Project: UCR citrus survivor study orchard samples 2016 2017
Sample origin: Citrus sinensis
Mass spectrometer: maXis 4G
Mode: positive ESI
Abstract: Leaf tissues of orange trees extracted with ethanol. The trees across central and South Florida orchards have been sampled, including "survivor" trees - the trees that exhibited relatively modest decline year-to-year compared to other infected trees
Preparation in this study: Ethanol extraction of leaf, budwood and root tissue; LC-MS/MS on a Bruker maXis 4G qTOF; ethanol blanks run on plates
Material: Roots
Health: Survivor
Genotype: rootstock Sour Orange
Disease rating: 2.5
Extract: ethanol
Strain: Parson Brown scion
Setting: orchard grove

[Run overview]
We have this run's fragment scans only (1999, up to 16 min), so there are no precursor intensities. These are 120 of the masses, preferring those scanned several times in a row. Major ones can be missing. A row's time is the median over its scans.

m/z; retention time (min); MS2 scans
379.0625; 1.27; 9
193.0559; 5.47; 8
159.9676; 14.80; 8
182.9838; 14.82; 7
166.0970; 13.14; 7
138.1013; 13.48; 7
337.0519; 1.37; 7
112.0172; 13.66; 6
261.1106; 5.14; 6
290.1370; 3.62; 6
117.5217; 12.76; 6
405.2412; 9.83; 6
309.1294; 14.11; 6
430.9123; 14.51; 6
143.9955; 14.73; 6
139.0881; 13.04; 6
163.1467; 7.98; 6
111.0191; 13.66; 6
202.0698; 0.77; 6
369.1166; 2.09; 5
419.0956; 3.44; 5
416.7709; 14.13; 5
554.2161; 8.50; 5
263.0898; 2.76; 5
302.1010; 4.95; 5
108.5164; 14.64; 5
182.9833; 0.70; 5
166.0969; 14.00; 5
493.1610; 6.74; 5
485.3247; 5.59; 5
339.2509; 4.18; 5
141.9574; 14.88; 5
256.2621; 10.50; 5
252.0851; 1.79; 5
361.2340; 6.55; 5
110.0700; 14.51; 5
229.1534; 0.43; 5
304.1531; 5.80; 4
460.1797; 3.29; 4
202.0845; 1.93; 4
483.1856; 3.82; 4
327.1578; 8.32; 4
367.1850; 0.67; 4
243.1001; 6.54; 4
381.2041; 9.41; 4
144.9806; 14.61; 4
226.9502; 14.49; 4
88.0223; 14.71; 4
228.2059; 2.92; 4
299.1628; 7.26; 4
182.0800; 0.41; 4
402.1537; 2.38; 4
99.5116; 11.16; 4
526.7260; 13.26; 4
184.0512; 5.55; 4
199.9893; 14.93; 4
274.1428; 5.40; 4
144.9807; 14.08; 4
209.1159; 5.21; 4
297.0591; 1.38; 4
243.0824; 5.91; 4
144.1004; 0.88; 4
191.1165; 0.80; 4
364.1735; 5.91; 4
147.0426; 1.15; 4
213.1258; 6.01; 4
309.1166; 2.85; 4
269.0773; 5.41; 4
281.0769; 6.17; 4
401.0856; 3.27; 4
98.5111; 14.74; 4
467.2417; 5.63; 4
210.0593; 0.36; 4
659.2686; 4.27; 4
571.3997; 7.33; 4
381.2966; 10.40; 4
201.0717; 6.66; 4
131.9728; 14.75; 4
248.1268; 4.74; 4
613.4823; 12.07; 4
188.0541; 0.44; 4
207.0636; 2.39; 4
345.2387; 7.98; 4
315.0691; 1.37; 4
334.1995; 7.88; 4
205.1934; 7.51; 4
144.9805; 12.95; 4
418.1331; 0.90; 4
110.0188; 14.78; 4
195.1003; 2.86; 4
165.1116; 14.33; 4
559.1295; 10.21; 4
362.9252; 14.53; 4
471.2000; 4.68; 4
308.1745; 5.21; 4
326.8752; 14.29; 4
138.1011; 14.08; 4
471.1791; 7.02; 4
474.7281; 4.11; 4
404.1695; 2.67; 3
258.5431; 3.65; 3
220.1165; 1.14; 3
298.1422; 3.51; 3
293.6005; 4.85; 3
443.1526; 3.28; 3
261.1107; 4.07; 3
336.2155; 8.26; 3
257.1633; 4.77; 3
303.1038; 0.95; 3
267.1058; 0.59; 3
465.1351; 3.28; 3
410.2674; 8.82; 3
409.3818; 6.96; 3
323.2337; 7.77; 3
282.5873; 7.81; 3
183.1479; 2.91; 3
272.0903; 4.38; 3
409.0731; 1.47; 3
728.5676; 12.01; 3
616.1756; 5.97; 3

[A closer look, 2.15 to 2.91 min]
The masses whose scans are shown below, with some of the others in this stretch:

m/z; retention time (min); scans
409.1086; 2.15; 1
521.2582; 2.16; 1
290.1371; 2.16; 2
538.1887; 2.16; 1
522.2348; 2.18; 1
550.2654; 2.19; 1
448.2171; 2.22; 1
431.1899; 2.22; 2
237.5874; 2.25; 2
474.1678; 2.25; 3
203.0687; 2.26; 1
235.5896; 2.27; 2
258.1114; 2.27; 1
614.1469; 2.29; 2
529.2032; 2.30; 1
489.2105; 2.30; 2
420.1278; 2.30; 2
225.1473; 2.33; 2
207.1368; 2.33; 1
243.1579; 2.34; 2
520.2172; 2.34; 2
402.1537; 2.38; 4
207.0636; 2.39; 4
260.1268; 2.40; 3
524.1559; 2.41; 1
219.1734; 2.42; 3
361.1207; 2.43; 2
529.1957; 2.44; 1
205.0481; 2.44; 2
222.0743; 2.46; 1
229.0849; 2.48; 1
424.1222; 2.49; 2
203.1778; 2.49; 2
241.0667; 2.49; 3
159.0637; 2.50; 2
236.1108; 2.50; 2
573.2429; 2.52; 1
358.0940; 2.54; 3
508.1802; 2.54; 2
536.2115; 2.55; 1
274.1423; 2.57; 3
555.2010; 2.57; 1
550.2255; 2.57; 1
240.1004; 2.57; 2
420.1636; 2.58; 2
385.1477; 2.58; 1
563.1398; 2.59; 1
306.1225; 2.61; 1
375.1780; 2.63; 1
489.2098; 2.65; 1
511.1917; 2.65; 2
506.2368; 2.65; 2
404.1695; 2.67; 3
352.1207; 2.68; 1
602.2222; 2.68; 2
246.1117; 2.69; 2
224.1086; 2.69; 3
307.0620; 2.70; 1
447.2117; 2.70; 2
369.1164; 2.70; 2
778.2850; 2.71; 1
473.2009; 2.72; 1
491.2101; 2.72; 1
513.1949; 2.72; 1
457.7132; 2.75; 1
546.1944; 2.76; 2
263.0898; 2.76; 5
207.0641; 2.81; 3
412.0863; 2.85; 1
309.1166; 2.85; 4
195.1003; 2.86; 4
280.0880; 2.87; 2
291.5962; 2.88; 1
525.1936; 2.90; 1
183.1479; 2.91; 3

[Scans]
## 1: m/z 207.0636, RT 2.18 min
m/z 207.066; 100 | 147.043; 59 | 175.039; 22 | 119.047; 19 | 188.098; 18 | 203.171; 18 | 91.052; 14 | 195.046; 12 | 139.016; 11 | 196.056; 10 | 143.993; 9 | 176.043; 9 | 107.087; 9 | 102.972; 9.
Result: Ranked ion formulas (unconfirmed): C11H11O4+ 0.15. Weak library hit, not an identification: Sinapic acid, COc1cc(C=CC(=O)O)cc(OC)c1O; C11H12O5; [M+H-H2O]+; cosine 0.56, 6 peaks.

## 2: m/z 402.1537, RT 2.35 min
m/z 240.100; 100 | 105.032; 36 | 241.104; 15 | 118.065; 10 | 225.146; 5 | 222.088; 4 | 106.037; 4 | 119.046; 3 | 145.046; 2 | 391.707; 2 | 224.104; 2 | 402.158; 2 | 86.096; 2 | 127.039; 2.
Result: Ion formula probably C21H24NO7+. A better scan would help confirm this.
Assigned peaks:
  m/z 105.032 C7H5O+
  m/z 118.065 C8H8N+
  m/z 240.100 C15H14NO2+ (loss of C6H10O5)

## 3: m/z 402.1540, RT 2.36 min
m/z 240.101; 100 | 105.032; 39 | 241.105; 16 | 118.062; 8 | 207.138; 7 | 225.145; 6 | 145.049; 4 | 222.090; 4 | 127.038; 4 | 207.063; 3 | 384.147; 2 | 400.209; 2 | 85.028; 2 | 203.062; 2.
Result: Ion formula probably C21H24NO7+. A better scan would help confirm this.
Assigned peaks:
  m/z 105.032 C7H5O+
  m/z 240.101 C15H14NO2+ (loss of C6H10O5)

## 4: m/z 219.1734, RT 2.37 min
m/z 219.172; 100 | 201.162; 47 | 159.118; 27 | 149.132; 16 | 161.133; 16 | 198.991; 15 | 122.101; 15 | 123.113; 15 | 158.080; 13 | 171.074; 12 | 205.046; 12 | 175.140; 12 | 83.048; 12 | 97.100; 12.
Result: The ion is C15H23O+.

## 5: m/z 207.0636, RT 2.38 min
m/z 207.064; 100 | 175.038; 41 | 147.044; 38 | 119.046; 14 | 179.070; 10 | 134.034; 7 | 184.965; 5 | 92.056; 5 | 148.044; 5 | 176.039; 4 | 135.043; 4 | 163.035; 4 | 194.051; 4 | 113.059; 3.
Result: Ion C11H11O4+, likely [M+H]+ of C11H10O4; structure open. A better scan would help confirm this.
Assigned peaks:
  m/z 135.043 C8H7O2+ (loss of C3H4O2)
  m/z 147.044 C9H7O2+ (loss of C2H4O2)
  m/z 175.038 C10H7O3+ (loss of CH4O)
  m/z 179.070 C10H11O3+ (loss of CO)
  m/z 207.064 C11H11O4+ precursor

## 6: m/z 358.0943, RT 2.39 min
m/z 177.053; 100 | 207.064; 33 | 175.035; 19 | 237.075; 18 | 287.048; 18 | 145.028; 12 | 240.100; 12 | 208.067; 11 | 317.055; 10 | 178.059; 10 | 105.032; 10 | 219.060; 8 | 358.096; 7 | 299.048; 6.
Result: Ion C15H20NO7S+, likely [M+H]+ of C15H19NO7S; structure open. A better scan would help confirm this.
Assigned peaks:
  m/z 105.032 C7H5O+
  m/z 145.028 C9H5O2+
  m/z 177.053 C10H9O3+ (loss of C5H11NO4S)
  m/z 207.064 C11H11O4+ (loss of C4H9NO3S)
  m/z 237.075 C12H13O5+ (loss of C3H7NO2S)
  m/z 358.096 C15H20NO7S+ precursor

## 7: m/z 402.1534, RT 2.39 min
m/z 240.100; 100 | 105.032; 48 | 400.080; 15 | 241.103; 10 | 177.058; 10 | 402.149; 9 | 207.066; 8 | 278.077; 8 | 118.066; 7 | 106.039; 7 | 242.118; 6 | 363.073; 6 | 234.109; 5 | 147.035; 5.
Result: Ion formula probably C21H24NO7+. A better scan would help confirm this.
Assigned peaks:
  m/z 105.032 C7H5O+
  m/z 234.109 C13H16NO3+ (loss of C8H8O4)
  m/z 240.100 C15H14NO2+ (loss of C6H10O5)
  m/z 402.149 C21H24NO7+ precursor

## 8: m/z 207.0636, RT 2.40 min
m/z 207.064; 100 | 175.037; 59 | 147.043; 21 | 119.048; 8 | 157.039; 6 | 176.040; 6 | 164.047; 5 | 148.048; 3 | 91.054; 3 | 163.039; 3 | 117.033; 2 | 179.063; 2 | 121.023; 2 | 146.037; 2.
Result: Likely Sinapic acid, COc1cc(C=CC(=O)O)cc(OC)c1O (C11H12O5, [M+H-H2O]+).
Assigned peaks:
  m/z 91.054 C7H7+ benzyl/tropylium
  m/z 119.048 C8H7O+ (loss of C3H4O3)
  m/z 147.043 C9H7O2+ coumaroyl acylium
  m/z 175.037 C10H7O3+ (loss of CH4O)
  m/z 207.064 C11H11O4+ precursor
Ranked candidates for C11H12O5 [M+H-H2O]+:
  0.81 Sinapic acid, COc1cc(C=CC(=O)O)cc(OC)c1O
  0.19 other

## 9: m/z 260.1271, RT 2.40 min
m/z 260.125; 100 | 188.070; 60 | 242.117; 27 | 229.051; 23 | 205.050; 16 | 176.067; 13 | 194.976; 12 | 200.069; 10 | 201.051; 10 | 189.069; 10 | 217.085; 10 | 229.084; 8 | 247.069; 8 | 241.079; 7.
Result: Ion C15H18NO3+, likely [M+H]+ of C15H17NO3; structure open.
Assigned peaks:
  m/z 188.070 C11H10NO2+ (loss of C4H8O)
  m/z 189.069 C15H9+
  m/z 200.069 C12H10NO2+ (loss of C3H8O)
  m/z 201.051 C12H9O3+ (loss of C3H9N)
  m/z 217.085 C13H13O3+ (loss of C2H5N)
  m/z 229.084 C14H13O3+ (loss of CH5N)
  m/z 242.117 C15H16NO2+ (loss of H2O)
  m/z 260.125 C15H18NO3+ precursor
Ranked candidates for C15H17NO3 [M+H]+:
  0.06 Cn1c(=O)c2c(c3ccccc31)OC(C(C)(C)O)C2
  0.05 Platydesmine, COc1c2c(nc3ccccc13)OC(C(C)(C)O)C2
  0.05 Ribalinine, Cn1c2c(c(=O)c3ccccc31)CC(O)C(C)(C)O2
  0.84 other

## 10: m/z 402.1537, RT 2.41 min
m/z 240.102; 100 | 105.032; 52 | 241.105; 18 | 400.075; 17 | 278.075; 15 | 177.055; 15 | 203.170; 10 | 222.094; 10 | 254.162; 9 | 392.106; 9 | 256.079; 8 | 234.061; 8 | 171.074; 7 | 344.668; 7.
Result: Ion formula probably C21H24NO7+. A better scan would help confirm this.
Assigned peaks:
  m/z 105.032 C7H5O+
  m/z 177.055 C10H9O3+
  m/z 222.094 C8H16NO6+ (loss of C13H8O)
  m/z 240.102 C15H14NO2+ (loss of C6H10O5)
  m/z 256.079 C11H14NO6+ (loss of C10H10O)

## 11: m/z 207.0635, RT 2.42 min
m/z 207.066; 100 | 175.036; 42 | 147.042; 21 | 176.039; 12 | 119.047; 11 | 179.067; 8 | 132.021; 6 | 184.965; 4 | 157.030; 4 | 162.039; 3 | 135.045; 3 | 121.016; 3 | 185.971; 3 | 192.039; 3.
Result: Precursor loses CO to 179.067, CH4O to 175.036, C2H4O2 to 147.042. Ranked ion formulas (unconfirmed): C11H11O4+ 0.42. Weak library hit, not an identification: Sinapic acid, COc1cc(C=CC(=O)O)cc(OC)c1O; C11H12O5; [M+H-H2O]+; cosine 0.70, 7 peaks.

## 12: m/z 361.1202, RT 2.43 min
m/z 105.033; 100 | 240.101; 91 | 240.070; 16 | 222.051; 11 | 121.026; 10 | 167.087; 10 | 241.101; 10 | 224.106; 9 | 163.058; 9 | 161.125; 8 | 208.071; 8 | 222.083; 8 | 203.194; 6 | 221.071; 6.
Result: Ion C18H21N2O4S+, likely [M+H]+ of C18H20N2O4S; structure open. A better scan would help confirm this.
Assigned peaks:
  m/z 105.033 C7H5O+
  m/z 121.026 C7H5O2+
  m/z 167.087 C10H15S+ (loss of C8H6N2O4)
  m/z 222.051 C14H8NO2+
  m/z 224.106 C15H14NO+ (loss of C3H7NO3S)
  m/z 241.101 C16H17S+ (loss of C2H4N2O4)

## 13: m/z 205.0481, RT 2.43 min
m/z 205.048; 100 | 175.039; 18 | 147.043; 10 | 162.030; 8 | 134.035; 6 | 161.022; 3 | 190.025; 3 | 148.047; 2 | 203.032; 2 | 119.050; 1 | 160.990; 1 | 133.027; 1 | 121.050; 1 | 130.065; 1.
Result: Ion formula probably C11H9O4+. A better scan would help confirm this.
Assigned peaks:
  m/z 133.027 C8H5O2+ (loss of C3H4O2)
  m/z 147.043 C9H7O2+ (loss of C2H2O2)
  m/z 161.022 C9H5O3+ (loss of C2H4O)
  m/z 205.048 C11H9O4+ precursor

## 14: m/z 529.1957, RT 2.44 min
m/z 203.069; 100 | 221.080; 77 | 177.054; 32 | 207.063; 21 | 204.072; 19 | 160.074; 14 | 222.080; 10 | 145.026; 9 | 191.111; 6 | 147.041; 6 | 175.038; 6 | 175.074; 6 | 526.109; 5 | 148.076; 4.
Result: Ion formula probably C24H33O13+.
Assigned peaks:
  m/z 145.026 C9H5O2+
  m/z 175.038 C10H7O3+
  m/z 175.074 C11H11O2+
  m/z 177.054 C10H9O3+
  m/z 203.069 C12H11O3+
  m/z 207.063 C11H11O4+
  m/z 221.080 C12H13O4+

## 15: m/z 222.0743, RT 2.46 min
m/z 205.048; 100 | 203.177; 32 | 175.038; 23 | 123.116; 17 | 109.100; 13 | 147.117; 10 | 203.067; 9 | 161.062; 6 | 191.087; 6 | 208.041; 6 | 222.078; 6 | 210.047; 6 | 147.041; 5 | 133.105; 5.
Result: Not annotated.

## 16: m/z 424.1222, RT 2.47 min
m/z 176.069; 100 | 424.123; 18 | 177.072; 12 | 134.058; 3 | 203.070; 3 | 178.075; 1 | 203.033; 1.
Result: Ion C19H22NO10+, likely [M+H]+ of C19H21NO10; structure open.
Assigned peaks:
  m/z 176.069 C10H10NO2+
  m/z 424.123 C19H22NO10+ precursor
Ranked candidates for C19H21NO10 [M+H]+:
  0.14 Cn1c(=O)cc(OC2OC(COC(=O)CC(=O)O)C(O)C(O)C2O)c2ccccc21 (in silico)
  0.86 other

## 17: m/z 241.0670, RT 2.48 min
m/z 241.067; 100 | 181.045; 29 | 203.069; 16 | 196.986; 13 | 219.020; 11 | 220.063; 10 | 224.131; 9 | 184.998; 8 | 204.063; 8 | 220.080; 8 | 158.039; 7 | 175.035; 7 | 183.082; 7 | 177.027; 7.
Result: Ion formula probably C9H14NaO6+. A better scan would help confirm this.

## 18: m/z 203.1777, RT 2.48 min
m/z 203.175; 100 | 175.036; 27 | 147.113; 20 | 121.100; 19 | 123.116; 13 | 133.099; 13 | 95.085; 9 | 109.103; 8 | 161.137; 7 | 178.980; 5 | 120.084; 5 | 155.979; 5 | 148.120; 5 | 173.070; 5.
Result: Precursor loses C4H8 to 147.113. By mass alone: 123.116 C9H15+, 121.100 C9H13+, 95.085 C7H11+.

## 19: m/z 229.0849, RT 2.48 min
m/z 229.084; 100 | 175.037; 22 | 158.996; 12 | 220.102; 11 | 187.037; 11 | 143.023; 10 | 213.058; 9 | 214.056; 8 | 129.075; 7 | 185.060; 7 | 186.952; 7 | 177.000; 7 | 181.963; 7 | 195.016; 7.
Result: Ion formula probably C14H13O3+.

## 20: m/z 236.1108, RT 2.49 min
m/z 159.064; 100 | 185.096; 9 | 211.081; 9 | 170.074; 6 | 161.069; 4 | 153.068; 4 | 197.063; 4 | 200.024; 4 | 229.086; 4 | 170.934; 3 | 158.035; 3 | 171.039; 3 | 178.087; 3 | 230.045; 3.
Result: [M+NH4]+ of C9H14O6; a weak lead is triacetin, CC(=O)OCC(COC(C)=O)OC(C)=O or something close to it. A better scan would help confirm this.
Assigned peaks:
  m/z 159.064 C7H11O4+ (loss of C2H7NO2)
Ranked candidates for C9H14O6 [M+NH4]+:
  0.48 triacetin, CC(=O)OCC(COC(C)=O)OC(C)=O
  0.05 1,1-diacetyloxypropan-2-yl acetate, CC(=O)OC(C)C(OC(C)=O)OC(C)=O
  0.03 [2-acetyloxy-2-(2-oxopropoxy)ethyl] acetate, CC(=O)COC(COC(C)=O)OC(C)=O
  0.44 other

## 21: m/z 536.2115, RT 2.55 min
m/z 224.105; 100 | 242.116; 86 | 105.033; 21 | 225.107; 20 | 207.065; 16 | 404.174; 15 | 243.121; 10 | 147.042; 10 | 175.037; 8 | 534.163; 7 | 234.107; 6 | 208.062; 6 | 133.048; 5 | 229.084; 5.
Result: Ion formula probably C26H34NO11+.
Assigned peaks:
  m/z 105.033 C7H5O+
  m/z 133.048 C5H9O4+
  m/z 147.042 C9H7O2+
  m/z 175.037 C10H7O3+
  m/z 224.105 C15H14NO+
  m/z 229.084 C14H13O3+
  m/z 242.116 C15H16NO2+

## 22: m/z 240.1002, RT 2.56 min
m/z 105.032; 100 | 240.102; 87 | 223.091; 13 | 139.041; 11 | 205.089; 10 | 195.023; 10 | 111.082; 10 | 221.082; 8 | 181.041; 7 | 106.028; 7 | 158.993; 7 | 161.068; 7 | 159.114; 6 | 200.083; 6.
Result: Ion C15H14NO2+, likely [M+H]+ of C15H13NO2; structure open. A better scan would help confirm this.
Assigned peaks:
  m/z 105.032 C7H5O+ (loss of C8H9NO)
  m/z 106.028 C6H4NO+ (loss of C9H10O)
  m/z 240.102 C15H14NO2+ precursor

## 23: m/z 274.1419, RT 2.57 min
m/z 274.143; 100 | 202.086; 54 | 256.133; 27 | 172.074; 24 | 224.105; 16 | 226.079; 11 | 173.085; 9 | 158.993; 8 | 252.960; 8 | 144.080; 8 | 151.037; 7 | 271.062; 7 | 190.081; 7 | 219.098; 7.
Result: Ion formula probably C16H20NO3+. A better scan would help confirm this.

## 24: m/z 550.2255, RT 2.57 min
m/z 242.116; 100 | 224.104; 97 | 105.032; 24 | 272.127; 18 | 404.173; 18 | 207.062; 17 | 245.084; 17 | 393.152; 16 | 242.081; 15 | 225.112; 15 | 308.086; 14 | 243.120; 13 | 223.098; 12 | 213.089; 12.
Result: Ion formula probably C27H36NO11+. A better scan would help confirm this.
Assigned peaks:
  m/z 105.032 C7H5O+
  m/z 207.062 C11H11O4+
  m/z 213.089 C14H13O2+
  m/z 224.104 C15H14NO+
  m/z 242.081 C14H12NO3+
  m/z 242.116 C15H16NO2+
  m/z 245.084 C7H17O9+
  m/z 272.127 C16H18NO3+
  m/z 393.152 C20H25O8+ (loss of C7H11NO3)

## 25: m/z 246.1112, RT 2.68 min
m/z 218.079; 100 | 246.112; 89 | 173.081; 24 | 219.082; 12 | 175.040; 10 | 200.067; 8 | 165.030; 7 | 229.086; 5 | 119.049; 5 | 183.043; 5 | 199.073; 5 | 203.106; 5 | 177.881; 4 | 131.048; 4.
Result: Ion formula probably C14H16NO3+.
Assigned peaks:
  m/z 119.049 C8H7O+ (loss of C6H9NO2)
  m/z 183.043 C12H7O2+
  m/z 199.073 C13H11O2+ (loss of CH5NO)
  m/z 200.067 C12H10NO2+ (loss of C2H6O)
  m/z 203.106 C13H15O2+ (loss of HNCO)
  m/z 218.079 C12H12NO3+ (loss of C2H4)
  m/z 246.112 C14H16NO3+ precursor

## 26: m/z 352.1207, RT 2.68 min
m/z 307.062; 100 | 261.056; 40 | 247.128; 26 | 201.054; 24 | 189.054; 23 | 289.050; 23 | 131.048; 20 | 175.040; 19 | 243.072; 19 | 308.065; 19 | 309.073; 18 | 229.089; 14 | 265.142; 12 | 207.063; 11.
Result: Precursor loses C2H7N to 307.062, C3H9NO2 to 261.056.

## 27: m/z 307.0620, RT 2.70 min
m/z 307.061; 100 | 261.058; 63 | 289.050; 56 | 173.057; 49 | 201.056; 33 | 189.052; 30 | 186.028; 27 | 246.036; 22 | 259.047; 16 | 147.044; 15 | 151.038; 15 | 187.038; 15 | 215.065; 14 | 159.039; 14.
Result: Ion C15H15O5S+, likely [M+H]+ of C15H14O5S; structure open. A better scan would help confirm this.
Assigned peaks:
  m/z 147.044 C9H7O2+ (loss of C6H8O3S)
  m/z 151.038 C8H7O3+ (loss of C7H8O2S)
  m/z 173.057 C11H9O2+ (loss of C4H6O3S)
  m/z 187.038 C11H7O3+ (loss of C4H8O2S)
  m/z 189.052 C11H9O3+ (loss of C4H6O2S)
  m/z 261.058 C14H13O3S+ (loss of CH2O2)
  m/z 289.050 C15H13O4S+ (loss of H2O)
  m/z 307.061 C15H15O5S+ precursor

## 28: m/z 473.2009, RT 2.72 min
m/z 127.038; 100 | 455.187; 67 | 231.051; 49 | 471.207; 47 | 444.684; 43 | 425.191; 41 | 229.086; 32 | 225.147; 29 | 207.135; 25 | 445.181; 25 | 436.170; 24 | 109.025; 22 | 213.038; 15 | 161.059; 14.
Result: Ion formula probably C22H33O11+.
Assigned peaks:
  m/z 127.038 C6H7O3+
  m/z 161.059 C10H9O2+
  m/z 207.135 C13H19O2+
  m/z 213.038 C9H9O6+
  m/z 225.147 C13H21O3+
  m/z 229.086 C14H13O3+
  m/z 455.187 C22H31O10+ (loss of H2O)

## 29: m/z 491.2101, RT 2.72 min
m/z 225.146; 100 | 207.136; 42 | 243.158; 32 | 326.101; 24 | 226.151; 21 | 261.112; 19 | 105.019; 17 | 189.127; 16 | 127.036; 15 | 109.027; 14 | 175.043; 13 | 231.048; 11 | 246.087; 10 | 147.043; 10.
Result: Ion formula probably C22H35O12+.
Assigned peaks:
  m/z 109.027 C6H5O2+
  m/z 147.043 C9H7O2+
  m/z 189.127 C13H17O+
  m/z 207.136 C13H19O2+
  m/z 225.146 C13H21O3+
  m/z 231.048 C9H11O7+
  m/z 243.158 C13H23O4+

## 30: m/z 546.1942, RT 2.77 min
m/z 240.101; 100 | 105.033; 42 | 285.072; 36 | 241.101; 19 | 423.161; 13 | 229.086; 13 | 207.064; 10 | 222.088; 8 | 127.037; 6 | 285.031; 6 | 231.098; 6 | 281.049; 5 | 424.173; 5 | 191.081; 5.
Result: Ranked ion formulas (unconfirmed): C25H33NNaO11+ 0.12.

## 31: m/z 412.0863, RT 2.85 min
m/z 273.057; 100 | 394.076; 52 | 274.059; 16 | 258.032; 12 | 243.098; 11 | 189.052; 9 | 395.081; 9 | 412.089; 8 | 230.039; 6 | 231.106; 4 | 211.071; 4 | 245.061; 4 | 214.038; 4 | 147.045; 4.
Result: Ranked ion formulas (unconfirmed): C18H17ClF2N3O4+ 0.88. If right, neutral C18H16ClF2N3O4, [M+H]+. If C18H17ClF2N3O4+: fragment formulas: 394.076 C18H15ClF2N3O3+, 189.052 C11H9O3+.

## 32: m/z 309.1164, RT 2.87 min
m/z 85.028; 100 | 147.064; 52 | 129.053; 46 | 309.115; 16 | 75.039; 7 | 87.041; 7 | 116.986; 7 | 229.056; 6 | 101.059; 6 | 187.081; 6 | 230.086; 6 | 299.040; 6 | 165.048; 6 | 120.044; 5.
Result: Ion formula probably C12H21O9+.
Assigned peaks:
  m/z 85.028 C4H5O2+
  m/z 101.059 C5H9O2+
  m/z 129.053 C6H9O3+ (loss of C6H12O6)
  m/z 147.064 C6H11O4+ (loss of C6H10O5)
  m/z 309.115 C12H21O9+ precursor
Ranked candidates for C12H22O10 [M+H-H2O]+:
  0.24 Neohesperidose, CC1OC(OC2C(O)OC(CO)C(O)C2O)C(O)C(O)C1O
  0.76 other

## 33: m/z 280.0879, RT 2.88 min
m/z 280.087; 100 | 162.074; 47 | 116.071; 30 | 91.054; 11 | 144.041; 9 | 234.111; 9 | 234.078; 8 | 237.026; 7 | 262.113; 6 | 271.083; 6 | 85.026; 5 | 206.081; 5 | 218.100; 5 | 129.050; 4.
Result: Not annotated.

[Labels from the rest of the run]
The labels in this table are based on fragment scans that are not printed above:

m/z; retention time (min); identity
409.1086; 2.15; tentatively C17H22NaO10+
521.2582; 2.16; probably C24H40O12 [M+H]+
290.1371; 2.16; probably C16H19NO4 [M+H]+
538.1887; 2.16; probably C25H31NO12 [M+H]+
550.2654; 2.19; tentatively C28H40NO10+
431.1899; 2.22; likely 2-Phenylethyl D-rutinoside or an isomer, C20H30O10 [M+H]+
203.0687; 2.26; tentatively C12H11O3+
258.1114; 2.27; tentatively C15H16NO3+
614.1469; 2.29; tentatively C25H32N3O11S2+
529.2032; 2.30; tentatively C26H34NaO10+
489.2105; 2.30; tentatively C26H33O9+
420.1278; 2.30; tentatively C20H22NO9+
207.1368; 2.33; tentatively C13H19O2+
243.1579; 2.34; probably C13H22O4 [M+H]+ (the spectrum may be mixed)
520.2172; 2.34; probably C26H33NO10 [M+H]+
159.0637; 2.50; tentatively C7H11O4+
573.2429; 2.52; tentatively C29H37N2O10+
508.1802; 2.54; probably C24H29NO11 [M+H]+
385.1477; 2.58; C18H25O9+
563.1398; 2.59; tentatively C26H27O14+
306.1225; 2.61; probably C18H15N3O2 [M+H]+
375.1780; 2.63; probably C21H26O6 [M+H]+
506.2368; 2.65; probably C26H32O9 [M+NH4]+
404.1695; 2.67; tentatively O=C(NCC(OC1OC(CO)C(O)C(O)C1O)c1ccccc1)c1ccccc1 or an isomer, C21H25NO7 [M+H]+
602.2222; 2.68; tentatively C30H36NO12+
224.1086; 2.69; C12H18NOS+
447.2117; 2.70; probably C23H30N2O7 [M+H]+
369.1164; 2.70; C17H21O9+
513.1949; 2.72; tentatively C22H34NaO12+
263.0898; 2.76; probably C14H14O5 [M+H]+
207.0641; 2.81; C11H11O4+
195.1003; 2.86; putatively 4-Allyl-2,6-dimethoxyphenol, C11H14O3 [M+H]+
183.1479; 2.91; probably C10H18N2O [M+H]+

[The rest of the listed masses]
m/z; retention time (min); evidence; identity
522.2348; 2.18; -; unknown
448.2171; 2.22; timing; probably [M+NH4]+ of the molecule that gives 431.1899 (likely 2-Phenylethyl D-rutinoside or an isomer)
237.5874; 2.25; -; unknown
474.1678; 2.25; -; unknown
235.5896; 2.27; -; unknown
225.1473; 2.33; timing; probably [M+H-H2O]+ of the molecule that gives 243.1579 (C13H22O4)
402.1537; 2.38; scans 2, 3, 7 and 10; tentatively C21H24NO7+
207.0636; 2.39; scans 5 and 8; likely Sinapic acid, C11H12O5 [M+H-H2O]+
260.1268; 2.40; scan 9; probably C15H17NO3 [M+H]+
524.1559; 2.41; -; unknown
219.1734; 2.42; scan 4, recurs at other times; probably C15H23O+ (perhaps background, or a peak's tail)
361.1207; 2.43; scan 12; probably C18H20N2O4S [M+H]+
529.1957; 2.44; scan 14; tentatively C24H33O13+
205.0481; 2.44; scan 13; tentatively C11H9O4+
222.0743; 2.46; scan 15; unknown
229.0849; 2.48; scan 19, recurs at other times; tentatively C14H13O3+ (perhaps background, or a peak's tail)
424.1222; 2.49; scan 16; probably C19H21NO10 [M+H]+
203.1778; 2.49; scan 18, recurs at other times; unknown (perhaps background, or a peak's tail)
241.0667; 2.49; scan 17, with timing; probably [M+Na]+ of the molecule that gives 236.1108 (tentatively triacetin or an isomer)
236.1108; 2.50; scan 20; tentatively triacetin or an isomer, C9H14O6 [M+NH4]+
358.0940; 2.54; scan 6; probably C15H19NO7S [M+H]+
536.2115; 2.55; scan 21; tentatively C26H34NO11+
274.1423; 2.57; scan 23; tentatively C16H20NO3+
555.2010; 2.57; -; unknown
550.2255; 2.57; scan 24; tentatively C27H36NO11+
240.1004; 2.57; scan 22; probably C15H13NO2 [M+H]+
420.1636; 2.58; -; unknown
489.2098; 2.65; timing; probably [M+H]+ of the molecule that gives 506.2368 (C26H32O9)
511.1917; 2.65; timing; probably [M+Na]+ of the molecule that gives 506.2368 (C26H32O9)
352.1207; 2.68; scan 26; unknown
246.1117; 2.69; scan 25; tentatively C14H16NO3+
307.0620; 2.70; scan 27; probably C15H14O5S [M+H]+
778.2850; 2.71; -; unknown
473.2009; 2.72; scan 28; tentatively C22H33O11+
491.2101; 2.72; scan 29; tentatively C22H35O12+
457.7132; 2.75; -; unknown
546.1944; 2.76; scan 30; unknown
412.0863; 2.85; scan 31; unknown
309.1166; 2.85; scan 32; tentatively C12H21O9+
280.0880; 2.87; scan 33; unknown
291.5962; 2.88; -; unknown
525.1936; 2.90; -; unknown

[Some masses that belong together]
- At 2.22 min, 2 masses probably come from one molecule, likely 2-Phenylethyl D-rutinoside or an isomer (C20H30O10): 431.1899 [M+H]+ and 448.2171 [M+NH4]+.
- At 2.34 min, 2 masses probably come from one molecule, C13H22O4: 243.1579 [M+H]+ and 225.1473 [M+H-H2O]+.
- At 2.50 min, 2 masses probably come from one molecule, tentatively triacetin or an isomer (C9H14O6): 236.1108 [M+NH4]+ and 241.0667 [M+Na]+.
- At 2.65 min, 3 masses probably come from one molecule, C26H32O9: 506.2368 [M+NH4]+, 489.2098 [M+H]+ and 511.1917 [M+Na]+.